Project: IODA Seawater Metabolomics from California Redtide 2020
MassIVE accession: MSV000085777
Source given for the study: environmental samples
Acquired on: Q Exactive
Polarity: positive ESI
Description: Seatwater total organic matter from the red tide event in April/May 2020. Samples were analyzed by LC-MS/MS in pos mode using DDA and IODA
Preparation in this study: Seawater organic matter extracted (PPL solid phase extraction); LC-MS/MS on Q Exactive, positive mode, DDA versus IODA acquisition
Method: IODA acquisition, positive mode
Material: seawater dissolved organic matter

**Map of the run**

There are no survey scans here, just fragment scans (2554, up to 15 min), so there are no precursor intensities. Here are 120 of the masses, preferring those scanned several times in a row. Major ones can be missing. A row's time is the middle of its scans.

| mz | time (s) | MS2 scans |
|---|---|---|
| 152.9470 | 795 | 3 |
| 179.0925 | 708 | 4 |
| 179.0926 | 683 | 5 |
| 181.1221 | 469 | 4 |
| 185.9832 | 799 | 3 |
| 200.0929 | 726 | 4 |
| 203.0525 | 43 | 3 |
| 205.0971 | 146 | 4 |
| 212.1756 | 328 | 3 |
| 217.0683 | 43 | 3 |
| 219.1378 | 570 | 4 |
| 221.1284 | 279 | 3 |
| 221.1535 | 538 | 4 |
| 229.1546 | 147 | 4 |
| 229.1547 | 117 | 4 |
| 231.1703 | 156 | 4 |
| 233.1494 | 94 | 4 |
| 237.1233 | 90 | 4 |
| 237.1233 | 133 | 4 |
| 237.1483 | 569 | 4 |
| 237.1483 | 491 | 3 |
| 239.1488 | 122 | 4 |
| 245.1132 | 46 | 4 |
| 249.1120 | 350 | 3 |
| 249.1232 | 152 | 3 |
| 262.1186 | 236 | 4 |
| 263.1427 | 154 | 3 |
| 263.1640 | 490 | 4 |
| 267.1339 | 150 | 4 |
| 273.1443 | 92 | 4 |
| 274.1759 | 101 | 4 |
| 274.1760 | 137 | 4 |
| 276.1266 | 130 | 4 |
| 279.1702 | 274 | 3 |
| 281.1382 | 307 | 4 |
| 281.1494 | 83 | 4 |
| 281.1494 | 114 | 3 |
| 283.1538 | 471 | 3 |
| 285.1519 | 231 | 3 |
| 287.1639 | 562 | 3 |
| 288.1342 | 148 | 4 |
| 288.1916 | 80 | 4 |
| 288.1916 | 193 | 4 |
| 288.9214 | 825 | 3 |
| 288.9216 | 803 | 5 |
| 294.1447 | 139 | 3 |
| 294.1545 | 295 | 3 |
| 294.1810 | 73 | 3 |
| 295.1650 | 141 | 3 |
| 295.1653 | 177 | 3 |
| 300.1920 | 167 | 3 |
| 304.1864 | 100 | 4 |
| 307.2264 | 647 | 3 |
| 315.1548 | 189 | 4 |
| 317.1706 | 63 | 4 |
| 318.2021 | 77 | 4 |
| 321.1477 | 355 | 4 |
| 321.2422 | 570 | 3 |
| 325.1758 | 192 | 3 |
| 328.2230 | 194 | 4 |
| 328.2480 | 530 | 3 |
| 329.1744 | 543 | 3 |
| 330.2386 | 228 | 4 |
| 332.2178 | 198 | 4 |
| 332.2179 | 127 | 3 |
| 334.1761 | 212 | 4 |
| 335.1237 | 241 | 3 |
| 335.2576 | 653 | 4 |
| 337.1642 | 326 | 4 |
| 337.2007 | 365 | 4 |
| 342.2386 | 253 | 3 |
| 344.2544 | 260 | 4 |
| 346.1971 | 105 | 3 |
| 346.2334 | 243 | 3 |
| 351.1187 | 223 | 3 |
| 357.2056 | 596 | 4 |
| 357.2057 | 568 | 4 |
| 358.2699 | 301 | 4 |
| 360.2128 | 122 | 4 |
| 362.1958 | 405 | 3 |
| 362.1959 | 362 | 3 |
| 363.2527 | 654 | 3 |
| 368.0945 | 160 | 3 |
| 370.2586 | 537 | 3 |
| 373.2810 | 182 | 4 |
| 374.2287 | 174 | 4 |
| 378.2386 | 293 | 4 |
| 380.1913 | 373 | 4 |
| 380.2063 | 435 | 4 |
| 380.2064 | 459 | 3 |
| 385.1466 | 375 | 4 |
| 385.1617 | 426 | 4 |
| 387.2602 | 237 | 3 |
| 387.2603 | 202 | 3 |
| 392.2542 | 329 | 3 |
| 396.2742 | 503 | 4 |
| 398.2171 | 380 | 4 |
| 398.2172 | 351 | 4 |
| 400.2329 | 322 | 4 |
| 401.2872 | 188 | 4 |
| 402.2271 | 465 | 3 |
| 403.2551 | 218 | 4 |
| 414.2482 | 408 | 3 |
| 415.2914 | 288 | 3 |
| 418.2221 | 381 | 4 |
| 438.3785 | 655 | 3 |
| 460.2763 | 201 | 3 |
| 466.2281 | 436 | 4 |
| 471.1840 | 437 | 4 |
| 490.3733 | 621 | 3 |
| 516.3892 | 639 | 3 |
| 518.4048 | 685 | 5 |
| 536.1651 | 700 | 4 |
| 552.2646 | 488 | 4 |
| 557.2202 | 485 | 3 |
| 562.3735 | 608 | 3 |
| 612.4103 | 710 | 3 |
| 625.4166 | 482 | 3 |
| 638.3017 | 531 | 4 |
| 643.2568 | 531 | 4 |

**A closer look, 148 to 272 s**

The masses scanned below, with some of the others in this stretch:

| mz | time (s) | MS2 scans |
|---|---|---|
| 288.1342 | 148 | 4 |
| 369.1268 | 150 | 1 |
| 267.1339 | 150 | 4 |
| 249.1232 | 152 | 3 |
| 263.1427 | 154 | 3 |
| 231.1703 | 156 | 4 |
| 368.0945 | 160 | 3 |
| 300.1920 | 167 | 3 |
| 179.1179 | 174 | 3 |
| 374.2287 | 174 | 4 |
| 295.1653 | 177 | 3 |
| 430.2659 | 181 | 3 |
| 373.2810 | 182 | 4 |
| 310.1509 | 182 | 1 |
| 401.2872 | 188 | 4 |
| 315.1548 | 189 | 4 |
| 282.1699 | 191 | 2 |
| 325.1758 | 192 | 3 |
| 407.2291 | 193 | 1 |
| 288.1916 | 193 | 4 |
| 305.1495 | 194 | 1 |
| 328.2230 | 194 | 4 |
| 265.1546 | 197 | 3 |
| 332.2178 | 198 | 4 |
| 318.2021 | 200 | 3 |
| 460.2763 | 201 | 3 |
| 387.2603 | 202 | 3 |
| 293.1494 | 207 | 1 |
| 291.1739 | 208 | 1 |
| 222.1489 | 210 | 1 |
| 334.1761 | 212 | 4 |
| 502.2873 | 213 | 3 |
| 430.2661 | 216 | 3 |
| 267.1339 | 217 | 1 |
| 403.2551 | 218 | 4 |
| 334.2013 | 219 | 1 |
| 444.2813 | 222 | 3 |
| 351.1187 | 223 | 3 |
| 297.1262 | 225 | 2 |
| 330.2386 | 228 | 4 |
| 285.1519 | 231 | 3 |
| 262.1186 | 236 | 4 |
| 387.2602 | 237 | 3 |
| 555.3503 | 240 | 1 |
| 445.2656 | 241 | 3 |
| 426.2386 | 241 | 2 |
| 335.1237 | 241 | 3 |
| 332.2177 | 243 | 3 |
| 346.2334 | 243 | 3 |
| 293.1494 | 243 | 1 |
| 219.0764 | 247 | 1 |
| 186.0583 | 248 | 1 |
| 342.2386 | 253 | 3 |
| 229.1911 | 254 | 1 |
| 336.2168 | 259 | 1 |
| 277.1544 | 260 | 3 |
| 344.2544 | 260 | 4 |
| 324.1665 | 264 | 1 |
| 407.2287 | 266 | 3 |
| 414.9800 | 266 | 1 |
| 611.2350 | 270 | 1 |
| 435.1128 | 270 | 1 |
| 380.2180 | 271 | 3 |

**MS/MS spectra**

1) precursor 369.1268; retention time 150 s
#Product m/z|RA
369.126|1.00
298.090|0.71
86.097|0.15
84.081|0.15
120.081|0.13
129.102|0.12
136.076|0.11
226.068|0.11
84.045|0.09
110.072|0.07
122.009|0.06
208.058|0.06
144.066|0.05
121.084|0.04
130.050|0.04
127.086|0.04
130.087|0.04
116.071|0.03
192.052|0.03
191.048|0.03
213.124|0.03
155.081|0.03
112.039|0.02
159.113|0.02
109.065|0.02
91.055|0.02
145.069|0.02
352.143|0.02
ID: Ion formula probably C14H22N2NaO8+. This ion alone may not settle the call. Confidence 0.87.
Annotated peaks: 84.045 C4H6NO+ | 84.081 C5H10N+ | 86.097 C5H12N+ | 116.071 C5H10NO2+ | 120.081 C8H10N+ | 122.009 C2H4NO5+ | 127.086 C6H11N2O+ | 129.102 C6H13N2O+ | 130.050 C5H8NO3+ | 130.087 C6H12NO2+ | 136.076 C8H10NO+ | 144.066 C6H10NO3+ | 208.058 C8H11NNaO4+ (C6H11NO4 lost) | 226.068 C8H13NNaO5+ (C6H9NO3 lost) | 298.090 C11H17NNaO7+ (C3H5NO lost) | 369.126 C14H22N2NaO8+ (precursor)

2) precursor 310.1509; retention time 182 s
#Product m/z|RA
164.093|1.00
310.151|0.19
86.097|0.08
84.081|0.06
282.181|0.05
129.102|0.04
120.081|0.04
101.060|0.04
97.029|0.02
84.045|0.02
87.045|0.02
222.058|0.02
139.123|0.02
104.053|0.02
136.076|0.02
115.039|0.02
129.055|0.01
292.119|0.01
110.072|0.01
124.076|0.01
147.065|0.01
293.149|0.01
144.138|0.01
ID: The ion is C13H20N5O4+. Confidence 0.99.
Annotated peaks: 84.081 C5H10N+ | 86.097 C5H12N+ | 101.060 C5H9O2+ | 120.081 C8H10N+ (C5H10N4O4 lost) | 129.102 C6H13N2O+ (C7H7N3O3 lost) | 164.093 C7H10N5+ (C6H10O4 lost) | 310.151 C13H20N5O4+ (precursor)

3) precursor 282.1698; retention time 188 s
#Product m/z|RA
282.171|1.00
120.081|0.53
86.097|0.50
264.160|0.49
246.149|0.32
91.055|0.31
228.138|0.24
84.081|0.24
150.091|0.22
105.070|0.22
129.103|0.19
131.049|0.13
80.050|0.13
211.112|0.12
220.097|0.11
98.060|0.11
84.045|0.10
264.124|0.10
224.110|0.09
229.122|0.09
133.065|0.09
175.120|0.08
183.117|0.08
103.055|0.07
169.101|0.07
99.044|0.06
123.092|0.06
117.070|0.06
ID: The ion is C15H24NO4+. Confidence 1.00.
Annotated peaks: 80.050 C5H6N+ | 84.045 C4H6NO+ (C11H18O3 lost) | 84.081 C5H10N+ (C10H14O4 lost) | 86.097 C5H12N+ (C10H12O4 lost) | 91.055 C7H7+ (C8H17NO4 lost) | 98.060 C5H8NO+ (C10H16O3 lost) | 99.044 C5H7O2+ (C10H17NO2 lost) | 103.055 C8H7+ (C7H17NO4 lost) | 105.070 C8H9+ (C7H15NO4 lost) | 117.070 C9H9+ (C6H15NO4 lost) | 120.081 C8H10N+ (C7H14O4 lost) | 131.049 C9H7O+ | 133.065 C9H9O+ (C6H15NO3 lost) | 150.091 C9H12NO+ (C6H12O3 lost) | 169.101 C13H13+ | 183.117 C14H15+ | 211.112 C15H15O+ | 220.097 C12H14NO3+ | 228.138 C15H18NO+ (3 H2O lost) | 229.122 C15H17O2+ (2 H2O + NH3 lost) | 246.149 C15H20NO2+ (2 H2O lost) | 264.160 C15H22NO3+ (H2O lost) | 282.171 C15H24NO4+ (precursor)

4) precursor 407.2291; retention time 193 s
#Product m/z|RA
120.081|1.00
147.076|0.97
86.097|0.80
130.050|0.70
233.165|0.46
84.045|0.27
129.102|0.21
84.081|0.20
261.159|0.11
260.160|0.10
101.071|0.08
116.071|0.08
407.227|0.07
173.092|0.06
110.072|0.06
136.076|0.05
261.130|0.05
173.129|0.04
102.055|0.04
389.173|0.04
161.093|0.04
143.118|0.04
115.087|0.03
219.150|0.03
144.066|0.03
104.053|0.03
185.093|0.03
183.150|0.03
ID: [M+H]+ of C20H30N4O5; a weak lead is Leu-Phe-Gln, CC(C)CC(N)C(=O)NC(Cc1ccccc1)C(=O)NC(CCC(N)=O)C(=O)O or something close to it. Confidence 0.52.
Ranked candidates for C20H30N4O5 [M+H]+: Leu-Phe-Gln, CC(C)CC(N)C(=O)NC(Cc1ccccc1)C(=O)NC(CCC(N)=O)C(=O)O: 0.21 | Ile-Phe-Gln, CCC(C)C(N)C(=O)NC(Cc1ccccc1)C(=O)NC(CCC(N)=O)C(=O)O: 0.18 | not listed: 0.61
Annotated peaks: 84.045 C4H6NO+ | 84.081 C5H10N+ | 86.097 C5H12N+ | 101.071 C4H9N2O+ | 102.055 C4H8NO2+ | 110.072 C5H8N3+ | 116.071 C5H10NO2+ | 120.081 C8H10N+ | 129.102 C6H13N2O+ | 130.050 C5H8NO3+ | 136.076 C8H10NO+ | 147.076 C5H11N2O3+ | 173.092 C7H13N2O3+ | 173.129 C8H17N2O2+ | 233.165 C14H21N2O+ (C6H10N2O4 lost) | 260.160 C11H22N3O4+ (C9H9NO lost) | 261.159 C15H21N2O2+ (C5H10N2O3 lost) | 407.227 C20H31N4O5+ (precursor)

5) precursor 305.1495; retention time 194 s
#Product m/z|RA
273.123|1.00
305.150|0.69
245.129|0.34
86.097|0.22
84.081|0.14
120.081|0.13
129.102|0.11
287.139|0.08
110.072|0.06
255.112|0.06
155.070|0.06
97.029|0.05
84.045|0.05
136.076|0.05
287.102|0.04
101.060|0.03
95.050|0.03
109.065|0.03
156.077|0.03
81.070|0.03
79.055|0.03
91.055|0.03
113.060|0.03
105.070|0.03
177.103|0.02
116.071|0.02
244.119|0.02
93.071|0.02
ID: The ion is C16H21N2O4+. Confidence 0.97.
Annotated peaks: 84.045 C4H6NO+ | 84.081 C5H10N+ | 86.097 C5H12N+ | 97.029 C5H5O2+ | 120.081 C8H10N+ (C8H11NO4 lost) | 129.102 C6H13N2O+ (C10H8O3 lost) | 136.076 C8H10NO+ (C8H11NO3 lost) | 155.070 C8H11O3+ (C8H10N2O lost) | 245.129 C14H17N2O2+ (C2H4O2 lost) | 255.112 C15H15N2O2+ | 273.123 C15H17N2O3+ (CH4O lost) | 287.139 C16H19N2O3+ (H2O lost) | 305.150 C16H21N2O4+ (precursor)

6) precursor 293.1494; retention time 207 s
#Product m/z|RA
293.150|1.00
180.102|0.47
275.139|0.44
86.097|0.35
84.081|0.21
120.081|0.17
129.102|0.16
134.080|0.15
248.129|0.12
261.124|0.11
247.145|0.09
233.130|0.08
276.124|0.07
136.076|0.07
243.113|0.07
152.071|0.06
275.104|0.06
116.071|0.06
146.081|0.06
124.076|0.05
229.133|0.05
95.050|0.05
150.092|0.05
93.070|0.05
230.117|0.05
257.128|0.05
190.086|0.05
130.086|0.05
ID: Likely formula C15H20N2O4 ([M+H]+, ion C15H21N2O4+). Confidence 0.72.
Annotated peaks: 84.081 C5H10N+ | 86.097 C5H12N+ | 93.070 C7H9+ | 95.050 C6H7O+ (C9H14N2O3 lost) | 116.071 C5H10NO2+ (C10H11NO2 lost) | 120.081 C8H10N+ (C7H11NO4 lost) | 124.076 C7H10NO+ (C8H11NO3 lost) | 129.102 C6H13N2O+ (C9H8O3 lost) | 130.086 C6H12NO2+ (C9H9NO2 lost) | 136.076 C8H10NO+ (C7H11NO3 lost) | 146.081 C6H12NO3+ (C9H9NO lost) | 150.092 C9H12NO+ (C6H9NO3 lost) | 152.071 C8H10NO2+ (C7H11NO2 lost) | 180.102 C10H14NO2+ (C5H7NO2 lost) | 190.086 C11H12NO2+ (C4H9NO2 lost) | 229.133 C14H17N2O+ (CH2O2 + H2O lost) | 230.117 C14H16NO2+ (CH5NO2 lost) | 243.113 C14H15N2O2+ | 248.129 C14H18NO3+ (CH3NO lost) | 257.128 C15H17N2O2+ (2 H2O lost) | 261.124 C14H17N2O3+ (CH4O lost) | 275.139 C15H19N2O3+ (H2O lost) | 276.124 C15H18NO4+ (NH3 lost) | 293.150 C15H21N2O4+ (precursor)

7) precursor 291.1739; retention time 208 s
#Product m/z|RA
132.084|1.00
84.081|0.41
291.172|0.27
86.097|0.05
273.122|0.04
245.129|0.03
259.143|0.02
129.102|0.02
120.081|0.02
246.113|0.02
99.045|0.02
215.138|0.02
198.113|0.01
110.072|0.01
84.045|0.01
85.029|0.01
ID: Likely formula C13H26N2O3S ([M+H]+, ion C13H27N2O3S+). Confidence 0.98. Likely class: Carboxylic acids and derivatives.
Annotated peaks: 84.081 C5H10N+ | 86.097 C5H12N+ | 132.084 C6H14NS+ (C7H13NO3 lost) | 291.172 C13H27N2O3S+ (precursor)

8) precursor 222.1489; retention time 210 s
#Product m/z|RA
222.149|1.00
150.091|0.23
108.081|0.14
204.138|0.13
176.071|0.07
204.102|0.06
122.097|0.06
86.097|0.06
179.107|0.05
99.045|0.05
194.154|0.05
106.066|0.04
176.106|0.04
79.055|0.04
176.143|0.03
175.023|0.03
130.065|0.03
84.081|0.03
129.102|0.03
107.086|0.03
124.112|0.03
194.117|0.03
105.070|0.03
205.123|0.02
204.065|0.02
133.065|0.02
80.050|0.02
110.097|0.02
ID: The ion is C13H20NO2+. Confidence 1.00.
Annotated peaks: 79.055 C6H7+ (C7H13NO2 lost) | 80.050 C5H6N+ (C8H14O2 lost) | 84.081 C5H10N+ (C8H10O2 lost) | 86.097 C5H12N+ (C8H8O2 lost) | 99.045 C5H7O2+ (C8H13N lost) | 105.070 C8H9+ (C5H11NO2 lost) | 106.066 C7H8N+ (C6H12O2 lost) | 107.086 C8H11+ (C5H9NO2 lost) | 108.081 C7H10N+ (C6H10O2 lost) | 110.097 C7H12N+ (C6H8O2 lost) | 122.097 C8H12N+ (C5H8O2 lost) | 124.112 C8H14N+ (C5H6O2 lost) | 133.065 C9H9O+ (C4H11NO lost) | 150.091 C9H12NO+ (C4H8O lost) | 176.106 C11H14NO+ (C2H6O lost) | 176.143 C12H18N+ (CH2O2 lost) | 179.107 C11H15O2+ (C2H5N lost) | 194.117 C11H16NO2+ (C2H4 lost) | 194.154 C12H20NO+ (CO lost) | 204.138 C13H18NO+ (H2O lost) | 205.123 C13H17O2+ (NH3 lost) | 222.149 C13H20NO2+ (precursor)

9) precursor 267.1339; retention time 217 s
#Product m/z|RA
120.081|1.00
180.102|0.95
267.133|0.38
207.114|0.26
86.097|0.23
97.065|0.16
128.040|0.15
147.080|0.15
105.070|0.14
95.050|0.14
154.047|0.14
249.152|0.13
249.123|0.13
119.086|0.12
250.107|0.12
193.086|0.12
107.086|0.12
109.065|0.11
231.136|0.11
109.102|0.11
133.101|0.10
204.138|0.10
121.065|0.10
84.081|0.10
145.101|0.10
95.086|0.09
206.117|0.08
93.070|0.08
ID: Likely formula C13H18N2O4 ([M+H]+, ion C13H19N2O4+). Confidence 0.81. Likely class: Carboxylic acids and derivatives.
Annotated peaks: 84.081 C5H10N+ (C8H9NO4 lost) | 86.097 C5H12N+ (C8H7NO4 lost) | 93.070 C7H9+ (C6H10N2O4 lost) | 95.050 C6H7O+ (C7H12N2O3 lost) | 95.086 C7H11+ (C6H8N2O4 lost) | 97.065 C6H9O+ (C7H10N2O3 lost) | 105.070 C8H9+ (C5H10N2O4 lost) | 107.086 C8H11+ (C5H8N2O4 lost) | 109.065 C7H9O+ (C6H10N2O3 lost) | 109.102 C8H13+ (C5H6N2O4 lost) | 119.086 C9H11+ (C4H8N2O4 lost) | 120.081 C8H10N+ (C5H9NO4 lost) | 121.065 C8H9O+ (C5H10N2O3 lost) | 147.080 C10H11O+ (C3H8N2O3 lost) | 180.102 C10H14NO2+ (C3H5NO2 lost) | 193.086 C11H13O3+ (C2H6N2O lost) | 206.117 C12H16NO2+ (CH3NO2 lost) | 249.123 C13H17N2O3+ (H2O lost) | 250.107 C13H16NO4+ (NH3 lost) | 267.133 C13H19N2O4+ (precursor)

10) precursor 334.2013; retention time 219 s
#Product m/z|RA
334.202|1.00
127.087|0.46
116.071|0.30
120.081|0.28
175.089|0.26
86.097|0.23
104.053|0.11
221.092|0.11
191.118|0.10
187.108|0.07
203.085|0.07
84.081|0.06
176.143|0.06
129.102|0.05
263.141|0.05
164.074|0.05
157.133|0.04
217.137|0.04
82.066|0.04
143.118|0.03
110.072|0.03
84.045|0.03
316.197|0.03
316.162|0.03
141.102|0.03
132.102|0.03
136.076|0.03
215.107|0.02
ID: Low-mass fragments fit 157.133 C8H17N2O+, 143.118 C7H15N2O+, 141.102 C7H13N2O+, 136.076 C8H10NO+, 132.102 C6H14NO2+, 129.102 C6H13N2O+, 127.087 C6H11N2O+, 120.081 C8H10N+, 116.071 C5H10NO2+, 110.072 C5H8N3+, 86.097 C5H12N+, 84.081 C5H10N+, 84.045 C4H6NO+, 82.066 C5H8N+. Commonly read as 120.081 (phenylalanine immonium), 86.097 (leucine or isoleucine immonium), though other structures fit.

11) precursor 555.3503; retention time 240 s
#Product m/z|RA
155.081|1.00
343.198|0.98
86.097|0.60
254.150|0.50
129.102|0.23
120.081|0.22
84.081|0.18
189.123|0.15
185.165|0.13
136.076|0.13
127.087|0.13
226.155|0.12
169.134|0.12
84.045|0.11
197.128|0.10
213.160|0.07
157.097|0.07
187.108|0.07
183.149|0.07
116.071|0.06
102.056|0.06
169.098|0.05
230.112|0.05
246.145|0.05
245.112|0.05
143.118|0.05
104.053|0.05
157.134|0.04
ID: Likely formula C26H46N6O7 ([M+H]+, ion C26H47N6O7+). Confidence 0.95.
Annotated peaks: 84.045 C4H6NO+ | 84.081 C5H10N+ | 86.097 C5H12N+ | 102.056 C4H8NO2+ | 116.071 C5H10NO2+ | 120.081 C8H10N+ | 127.087 C6H11N2O+ | 129.102 C6H13N2O+ | 136.076 C8H10NO+ | 143.118 C7H15N2O+ | 155.081 C7H11N2O2+ | 157.097 C7H13N2O2+ | 157.134 C8H17N2O+ | 169.098 C8H13N2O2+ | 169.134 C9H17N2O+ | 183.149 C10H19N2O+ | 185.165 C10H21N2O+ | 187.108 C8H15N2O3+ | 189.123 C8H17N2O3+ | 197.128 C10H17N2O2+ | 213.160 C11H21N2O2+ | 226.155 C11H20N3O2+ | 246.145 C10H20N3O4+ | 254.150 C12H20N3O3+ | 343.198 C15H27N4O5+

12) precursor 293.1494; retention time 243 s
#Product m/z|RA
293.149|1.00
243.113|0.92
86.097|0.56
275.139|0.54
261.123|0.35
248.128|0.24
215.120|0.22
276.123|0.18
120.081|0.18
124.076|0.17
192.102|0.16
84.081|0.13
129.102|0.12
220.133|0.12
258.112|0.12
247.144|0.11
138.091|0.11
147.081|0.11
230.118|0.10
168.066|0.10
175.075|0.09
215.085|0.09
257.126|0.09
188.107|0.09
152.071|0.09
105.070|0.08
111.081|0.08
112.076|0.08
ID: The ion is C15H21N2O4+. Confidence 0.97.
Ranked candidates for C15H20N2O4 [M+H]+: Epiderstatin, CC1CC(C)C(O)=NC1=CC(=O)CC1CC(=O)N=C(O)C1: 0.31 | Bripiodionen, CC(C)C1OC(=C2C(=O)C(CC(N)=O)N=C2O)C=CC1C: 0.11 | CC1CC(C)C(O)=C(C(=N)CC2CC(=O)NC(=O)C2)C1=O: 0.07 | not listed: 0.51
Annotated peaks: 84.081 C5H10N+ | 86.097 C5H12N+ | 105.070 C8H9+ (C7H12N2O4 lost) | 111.081 C7H11O+ (C8H10N2O3 lost) | 112.076 C6H10NO+ (C9H11NO3 lost) | 120.081 C8H10N+ (C7H11NO4 lost) | 124.076 C7H10NO+ (C8H11NO3 lost) | 129.102 C6H13N2O+ (C9H8O3 lost) | 138.091 C8H12NO+ (C7H9NO3 lost) | 147.081 C10H11O+ (C5H10N2O3 lost) | 152.071 C8H10NO2+ (C7H11NO2 lost) | 168.066 C8H10NO3+ (C7H11NO lost) | 175.075 C11H11O2+ (C4H10N2O2 lost) | 188.107 C12H14NO+ (C3H7NO3 lost) | 192.102 C11H14NO2+ (C4H7NO2 lost) | 220.133 C13H18NO2+ (C2H3NO2 lost) | 230.118 C14H16NO2+ (CH5NO2 lost) | 243.113 C14H15N2O2+ | 247.144 C14H19N2O2+ (CH2O2 lost) | 248.128 C14H18NO3+ (CH3NO lost) | 258.112 C15H16NO3+ (H2O + NH3 lost) | 261.123 C14H17N2O3+ (CH4O lost) | 275.139 C15H19N2O3+ (H2O lost) | 276.123 C15H18NO4+ (NH3 lost) | 293.149 C15H21N2O4+ (precursor)

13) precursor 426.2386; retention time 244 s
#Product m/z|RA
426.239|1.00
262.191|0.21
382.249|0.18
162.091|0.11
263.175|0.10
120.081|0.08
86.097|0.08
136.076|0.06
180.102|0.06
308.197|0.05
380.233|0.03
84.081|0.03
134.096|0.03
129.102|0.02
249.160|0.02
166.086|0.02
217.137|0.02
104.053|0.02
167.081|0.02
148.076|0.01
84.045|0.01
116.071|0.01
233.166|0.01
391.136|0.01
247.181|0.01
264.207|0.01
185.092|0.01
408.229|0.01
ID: Formula C24H31N3O4 ([M+H]+), rings plus double bonds: 11. No structure assigned.
Annotated peaks: 84.045 C4H6NO+ | 84.081 C5H10N+ | 86.097 C5H12N+ | 116.071 C5H10NO2+ | 120.081 C8H10N+ | 129.102 C6H13N2O+ | 134.096 C9H12N+ | 136.076 C8H10NO+ | 148.076 C9H10NO+ | 162.091 C10H12NO+ | 166.086 C9H12NO2+ | 167.081 C8H11N2O2+ | 180.102 C10H14NO2+ | 185.092 C8H13N2O3+ | 233.166 C14H21N2O+ (C10H11NO3 lost) | 247.181 C15H23N2O+ (C9H9NO3 lost) | 249.160 C14H21N2O2+ (C10H11NO2 lost) | 262.191 C15H24N3O+ (C9H8O3 lost) | 263.175 C15H23N2O2+ (C9H9NO2 lost) | 264.207 C15H26N3O+ (C9H6O3 lost) | 308.197 C16H26N3O3+ (C8H6O lost) | 380.233 C23H30N3O2+ (CH2O2 lost) | 382.249 C23H32N3O2+ (CO2 lost) | 408.229 C24H30N3O3+ (H2O lost) | 426.239 C24H32N3O4+ (precursor)

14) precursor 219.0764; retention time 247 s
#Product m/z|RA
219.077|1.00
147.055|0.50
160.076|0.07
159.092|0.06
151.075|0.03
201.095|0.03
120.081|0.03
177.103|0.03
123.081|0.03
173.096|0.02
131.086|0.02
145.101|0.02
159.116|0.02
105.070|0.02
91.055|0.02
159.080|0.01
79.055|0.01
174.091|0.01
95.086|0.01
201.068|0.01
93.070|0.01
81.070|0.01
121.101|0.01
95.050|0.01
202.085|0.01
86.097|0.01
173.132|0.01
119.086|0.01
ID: Likely formula C11H10N2O3 ([M+H]+, ion C11H11N2O3+). Confidence 0.79.
Annotated peaks: 120.081 C8H10N+ (C3HNO3 lost) | 123.081 C8H11O+ (C3N2O2 lost) | 147.055 C8H7N2O+ (C3H4O2 lost) | 151.075 C9H11O2+ (C2N2O lost) | 160.076 C10H10NO+ (CHNO2 lost) | 219.077 C11H11N2O3+ (precursor)

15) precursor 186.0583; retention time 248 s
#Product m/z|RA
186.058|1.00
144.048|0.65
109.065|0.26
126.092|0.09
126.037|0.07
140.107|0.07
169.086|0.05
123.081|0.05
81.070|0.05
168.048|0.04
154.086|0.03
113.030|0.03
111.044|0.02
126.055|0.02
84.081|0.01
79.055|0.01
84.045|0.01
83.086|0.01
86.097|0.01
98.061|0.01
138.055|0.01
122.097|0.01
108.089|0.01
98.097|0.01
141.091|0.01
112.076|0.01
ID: The ion is C8H12NO2S+. Confidence 0.93.
Ranked candidates for C8H11NO2S [M+H]+: CC(=O)OCCc1scnc1C: 0.12 | not listed: 0.88
Annotated peaks: 81.070 C6H9+ (C2H3NO2S lost) | 109.065 C7H9O+ (CH3NOS lost) | 123.081 C8H11O+ (HNOS lost) | 126.037 C6H8NS+ (C2H4O2 lost) | 126.092 C7H12NO+ (COS lost) | 144.048 C6H10NOS+ (C2H2O lost) | 154.086 C8H12NO2+ (S lost) | 168.048 C8H10NOS+ (H2O lost) | 186.058 C8H12NO2S+ (precursor)

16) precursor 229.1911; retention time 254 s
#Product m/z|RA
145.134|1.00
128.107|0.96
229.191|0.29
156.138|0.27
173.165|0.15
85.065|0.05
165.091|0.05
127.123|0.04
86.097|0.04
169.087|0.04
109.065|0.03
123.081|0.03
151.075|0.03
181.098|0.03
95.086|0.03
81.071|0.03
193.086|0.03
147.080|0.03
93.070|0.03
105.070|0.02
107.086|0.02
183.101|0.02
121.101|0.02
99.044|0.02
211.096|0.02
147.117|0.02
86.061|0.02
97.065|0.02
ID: Likely formula C12H24N2O2 ([M+H]+, ion C12H25N2O2+). Confidence 0.97.
Annotated peaks: 85.065 C5H9O+ (C7H16N2O lost) | 128.107 C7H14NO+ (C5H11NO lost) | 145.134 C7H17N2O+ (C5H8O lost) | 156.138 C9H18NO+ (C3H7NO lost) | 173.165 C9H21N2O+ (C3H4O lost) | 229.191 C12H25N2O2+ (precursor)

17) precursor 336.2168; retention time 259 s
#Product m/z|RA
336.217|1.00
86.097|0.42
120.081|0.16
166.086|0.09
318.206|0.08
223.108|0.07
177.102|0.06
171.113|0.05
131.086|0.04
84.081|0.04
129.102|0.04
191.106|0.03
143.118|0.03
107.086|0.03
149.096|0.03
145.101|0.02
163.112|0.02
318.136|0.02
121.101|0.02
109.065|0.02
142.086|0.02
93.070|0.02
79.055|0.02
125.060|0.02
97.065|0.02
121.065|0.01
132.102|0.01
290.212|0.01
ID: Ion formula probably C19H30NO4+. Confidence 0.69.
Annotated peaks: 79.055 C6H7+ | 84.081 C5H10N+ | 86.097 C5H12N+ | 93.070 C7H9+ | 107.086 C8H11+ | 109.065 C7H9O+ | 120.081 C8H10N+ | 125.060 C7H9O2+ | 142.086 C7H12NO2+ (C12H18O2 lost) | 149.096 C10H13O+ (C9H17NO3 lost) | 163.112 C11H15O+ (C8H15NO3 lost) | 166.086 C9H12NO2+ (C10H18O2 lost) | 191.106 C12H15O2+ (C7H15NO2 lost) | 318.206 C19H28NO3+ (H2O lost) | 336.217 C19H30NO4+ (precursor)

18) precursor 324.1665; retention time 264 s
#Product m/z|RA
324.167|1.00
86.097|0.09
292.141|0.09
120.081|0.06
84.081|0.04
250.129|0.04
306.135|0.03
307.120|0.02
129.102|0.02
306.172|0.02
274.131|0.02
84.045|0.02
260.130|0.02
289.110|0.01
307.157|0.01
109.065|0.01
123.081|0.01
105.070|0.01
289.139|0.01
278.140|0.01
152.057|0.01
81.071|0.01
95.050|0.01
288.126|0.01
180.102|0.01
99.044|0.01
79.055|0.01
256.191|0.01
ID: Mass differences fit CH4O to 292.141. Low-mass fragments fit 129.102 C6H13N2O+, 123.081 C8H11O+, 120.081 C8H10N+, 109.065 C7H9O+, 105.070 C8H9+, 99.044 C5H7O2+, 95.050 C6H7O+, 84.081 C5H10N+, 79.055 C6H7+. Commonly read as 120.081 (phenylalanine immonium), 84.081 (lysine or pipecolate immonium), though other structures fit.

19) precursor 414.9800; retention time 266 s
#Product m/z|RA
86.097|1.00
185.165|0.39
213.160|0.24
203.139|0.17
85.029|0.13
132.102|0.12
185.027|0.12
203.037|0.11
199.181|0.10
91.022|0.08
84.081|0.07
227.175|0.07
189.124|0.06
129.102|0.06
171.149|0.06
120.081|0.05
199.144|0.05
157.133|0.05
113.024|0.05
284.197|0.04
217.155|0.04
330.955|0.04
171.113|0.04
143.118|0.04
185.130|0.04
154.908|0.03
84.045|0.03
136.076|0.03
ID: Low-mass fragments fit 171.149 C9H19N2O+, 132.102 C6H14NO2+, 129.102 C6H13N2O+, 120.081 C8H10N+, 86.097 C5H12N+, 85.029 C4H5O2+. Commonly read as 86.097 (leucine or isoleucine immonium), though other structures fit.

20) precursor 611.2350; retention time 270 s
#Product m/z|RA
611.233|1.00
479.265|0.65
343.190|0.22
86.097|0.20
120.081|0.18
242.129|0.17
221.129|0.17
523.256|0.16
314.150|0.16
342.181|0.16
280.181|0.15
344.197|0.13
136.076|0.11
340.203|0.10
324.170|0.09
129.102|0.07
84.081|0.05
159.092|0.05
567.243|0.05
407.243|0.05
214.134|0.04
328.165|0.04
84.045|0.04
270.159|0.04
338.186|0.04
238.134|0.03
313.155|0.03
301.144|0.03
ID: Low-mass fragments fit 159.092 C10H11N2+, 136.076 C8H10NO+, 129.102 C6H13N2O+, 120.081 C8H10N+, 84.081 C5H10N+, 84.045 C4H6NO+. Commonly read as 136.076 (tyrosine immonium), 120.081 (phenylalanine immonium), though other structures fit.

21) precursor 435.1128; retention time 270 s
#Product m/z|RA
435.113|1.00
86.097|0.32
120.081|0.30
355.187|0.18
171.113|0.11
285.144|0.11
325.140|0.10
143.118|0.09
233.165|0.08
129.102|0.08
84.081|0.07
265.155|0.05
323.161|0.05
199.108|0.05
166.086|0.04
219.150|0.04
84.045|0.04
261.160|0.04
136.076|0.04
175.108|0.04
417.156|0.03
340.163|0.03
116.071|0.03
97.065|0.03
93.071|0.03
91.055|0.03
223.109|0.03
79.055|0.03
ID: Low-mass fragments fit 171.113 C8H15N2O2+, 143.118 C7H15N2O+, 136.076 C8H10NO+, 129.102 C6H13N2O+, 120.081 C8H10N+, 116.071 C5H10NO2+, 97.065 C6H9O+, 91.055 C7H7+, 84.081 C5H10N+, 79.055 C6H7+. Commonly read as 120.081 (phenylalanine immonium), 84.081 (lysine or pipecolate immonium), though other structures fit.

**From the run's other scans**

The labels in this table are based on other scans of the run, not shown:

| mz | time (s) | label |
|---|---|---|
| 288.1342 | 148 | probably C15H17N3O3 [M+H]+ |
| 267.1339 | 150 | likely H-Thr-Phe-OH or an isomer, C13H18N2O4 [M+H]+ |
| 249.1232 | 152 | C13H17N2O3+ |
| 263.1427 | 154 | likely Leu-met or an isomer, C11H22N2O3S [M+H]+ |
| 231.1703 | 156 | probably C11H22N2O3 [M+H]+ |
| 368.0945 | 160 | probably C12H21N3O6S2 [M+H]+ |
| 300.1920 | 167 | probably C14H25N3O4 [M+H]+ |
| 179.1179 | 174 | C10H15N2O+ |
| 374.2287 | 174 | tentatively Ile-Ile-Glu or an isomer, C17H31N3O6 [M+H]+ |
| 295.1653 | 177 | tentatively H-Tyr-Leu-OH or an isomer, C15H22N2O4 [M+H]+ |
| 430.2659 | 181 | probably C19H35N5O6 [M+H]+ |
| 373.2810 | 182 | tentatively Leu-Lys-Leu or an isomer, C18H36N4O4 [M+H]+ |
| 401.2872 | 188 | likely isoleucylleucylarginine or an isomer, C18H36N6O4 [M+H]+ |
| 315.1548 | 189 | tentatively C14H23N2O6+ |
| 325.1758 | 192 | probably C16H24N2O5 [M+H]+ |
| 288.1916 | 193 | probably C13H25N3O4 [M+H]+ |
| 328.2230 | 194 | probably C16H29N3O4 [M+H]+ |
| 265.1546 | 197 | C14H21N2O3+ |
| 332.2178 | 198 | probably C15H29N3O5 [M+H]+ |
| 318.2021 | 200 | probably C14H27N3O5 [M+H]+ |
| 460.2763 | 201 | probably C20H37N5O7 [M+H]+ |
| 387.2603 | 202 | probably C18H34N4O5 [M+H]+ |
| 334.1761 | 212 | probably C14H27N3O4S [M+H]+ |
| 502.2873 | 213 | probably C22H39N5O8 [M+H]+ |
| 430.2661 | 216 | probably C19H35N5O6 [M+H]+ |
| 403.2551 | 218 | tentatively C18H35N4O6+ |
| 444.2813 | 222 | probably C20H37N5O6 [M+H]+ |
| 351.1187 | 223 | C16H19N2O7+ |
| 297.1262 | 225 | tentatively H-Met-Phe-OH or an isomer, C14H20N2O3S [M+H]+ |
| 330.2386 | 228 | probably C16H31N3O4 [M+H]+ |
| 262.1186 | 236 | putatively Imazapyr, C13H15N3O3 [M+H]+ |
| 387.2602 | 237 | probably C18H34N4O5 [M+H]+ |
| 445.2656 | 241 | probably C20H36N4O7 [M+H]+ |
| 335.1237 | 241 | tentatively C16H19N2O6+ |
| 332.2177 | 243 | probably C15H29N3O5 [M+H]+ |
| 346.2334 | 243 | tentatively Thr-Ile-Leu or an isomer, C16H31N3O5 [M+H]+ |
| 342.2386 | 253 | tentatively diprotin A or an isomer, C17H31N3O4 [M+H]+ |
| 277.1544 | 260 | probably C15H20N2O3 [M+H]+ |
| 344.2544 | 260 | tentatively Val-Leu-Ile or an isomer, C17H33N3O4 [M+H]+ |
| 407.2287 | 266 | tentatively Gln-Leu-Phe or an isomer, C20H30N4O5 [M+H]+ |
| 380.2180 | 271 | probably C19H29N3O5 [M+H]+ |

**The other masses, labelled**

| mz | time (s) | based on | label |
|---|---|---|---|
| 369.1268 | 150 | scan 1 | tentatively C14H22N2NaO8+ |
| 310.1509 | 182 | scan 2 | C13H20N5O4+ |
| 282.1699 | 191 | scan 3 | C15H24NO4+ |
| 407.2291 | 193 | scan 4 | tentatively Leu-Phe-Gln or an isomer, C20H30N4O5 [M+H]+ |
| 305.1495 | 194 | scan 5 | C16H21N2O4+ |
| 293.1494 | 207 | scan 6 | probably C15H20N2O4 [M+H]+ |
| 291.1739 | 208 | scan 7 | probably C13H26N2O3S [M+H]+ |
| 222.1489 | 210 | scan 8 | C13H20NO2+ |
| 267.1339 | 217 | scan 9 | probably C13H18N2O4 [M+H]+ |
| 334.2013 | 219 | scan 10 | no label |
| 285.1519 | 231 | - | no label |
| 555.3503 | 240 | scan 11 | probably C26H46N6O7 [M+H]+ |
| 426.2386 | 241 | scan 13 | probably C24H31N3O4 [M+H]+ |
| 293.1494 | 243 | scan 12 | C15H21N2O4+ |
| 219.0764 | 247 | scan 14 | probably C11H10N2O3 [M+H]+ |
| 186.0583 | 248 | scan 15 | C8H12NO2S+ |
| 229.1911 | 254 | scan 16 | probably C12H24N2O2 [M+H]+ |
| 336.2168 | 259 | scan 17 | tentatively C19H30NO4+ |
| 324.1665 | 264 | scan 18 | no label |
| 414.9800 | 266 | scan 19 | no label |
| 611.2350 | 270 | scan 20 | no label |
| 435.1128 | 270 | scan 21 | no label |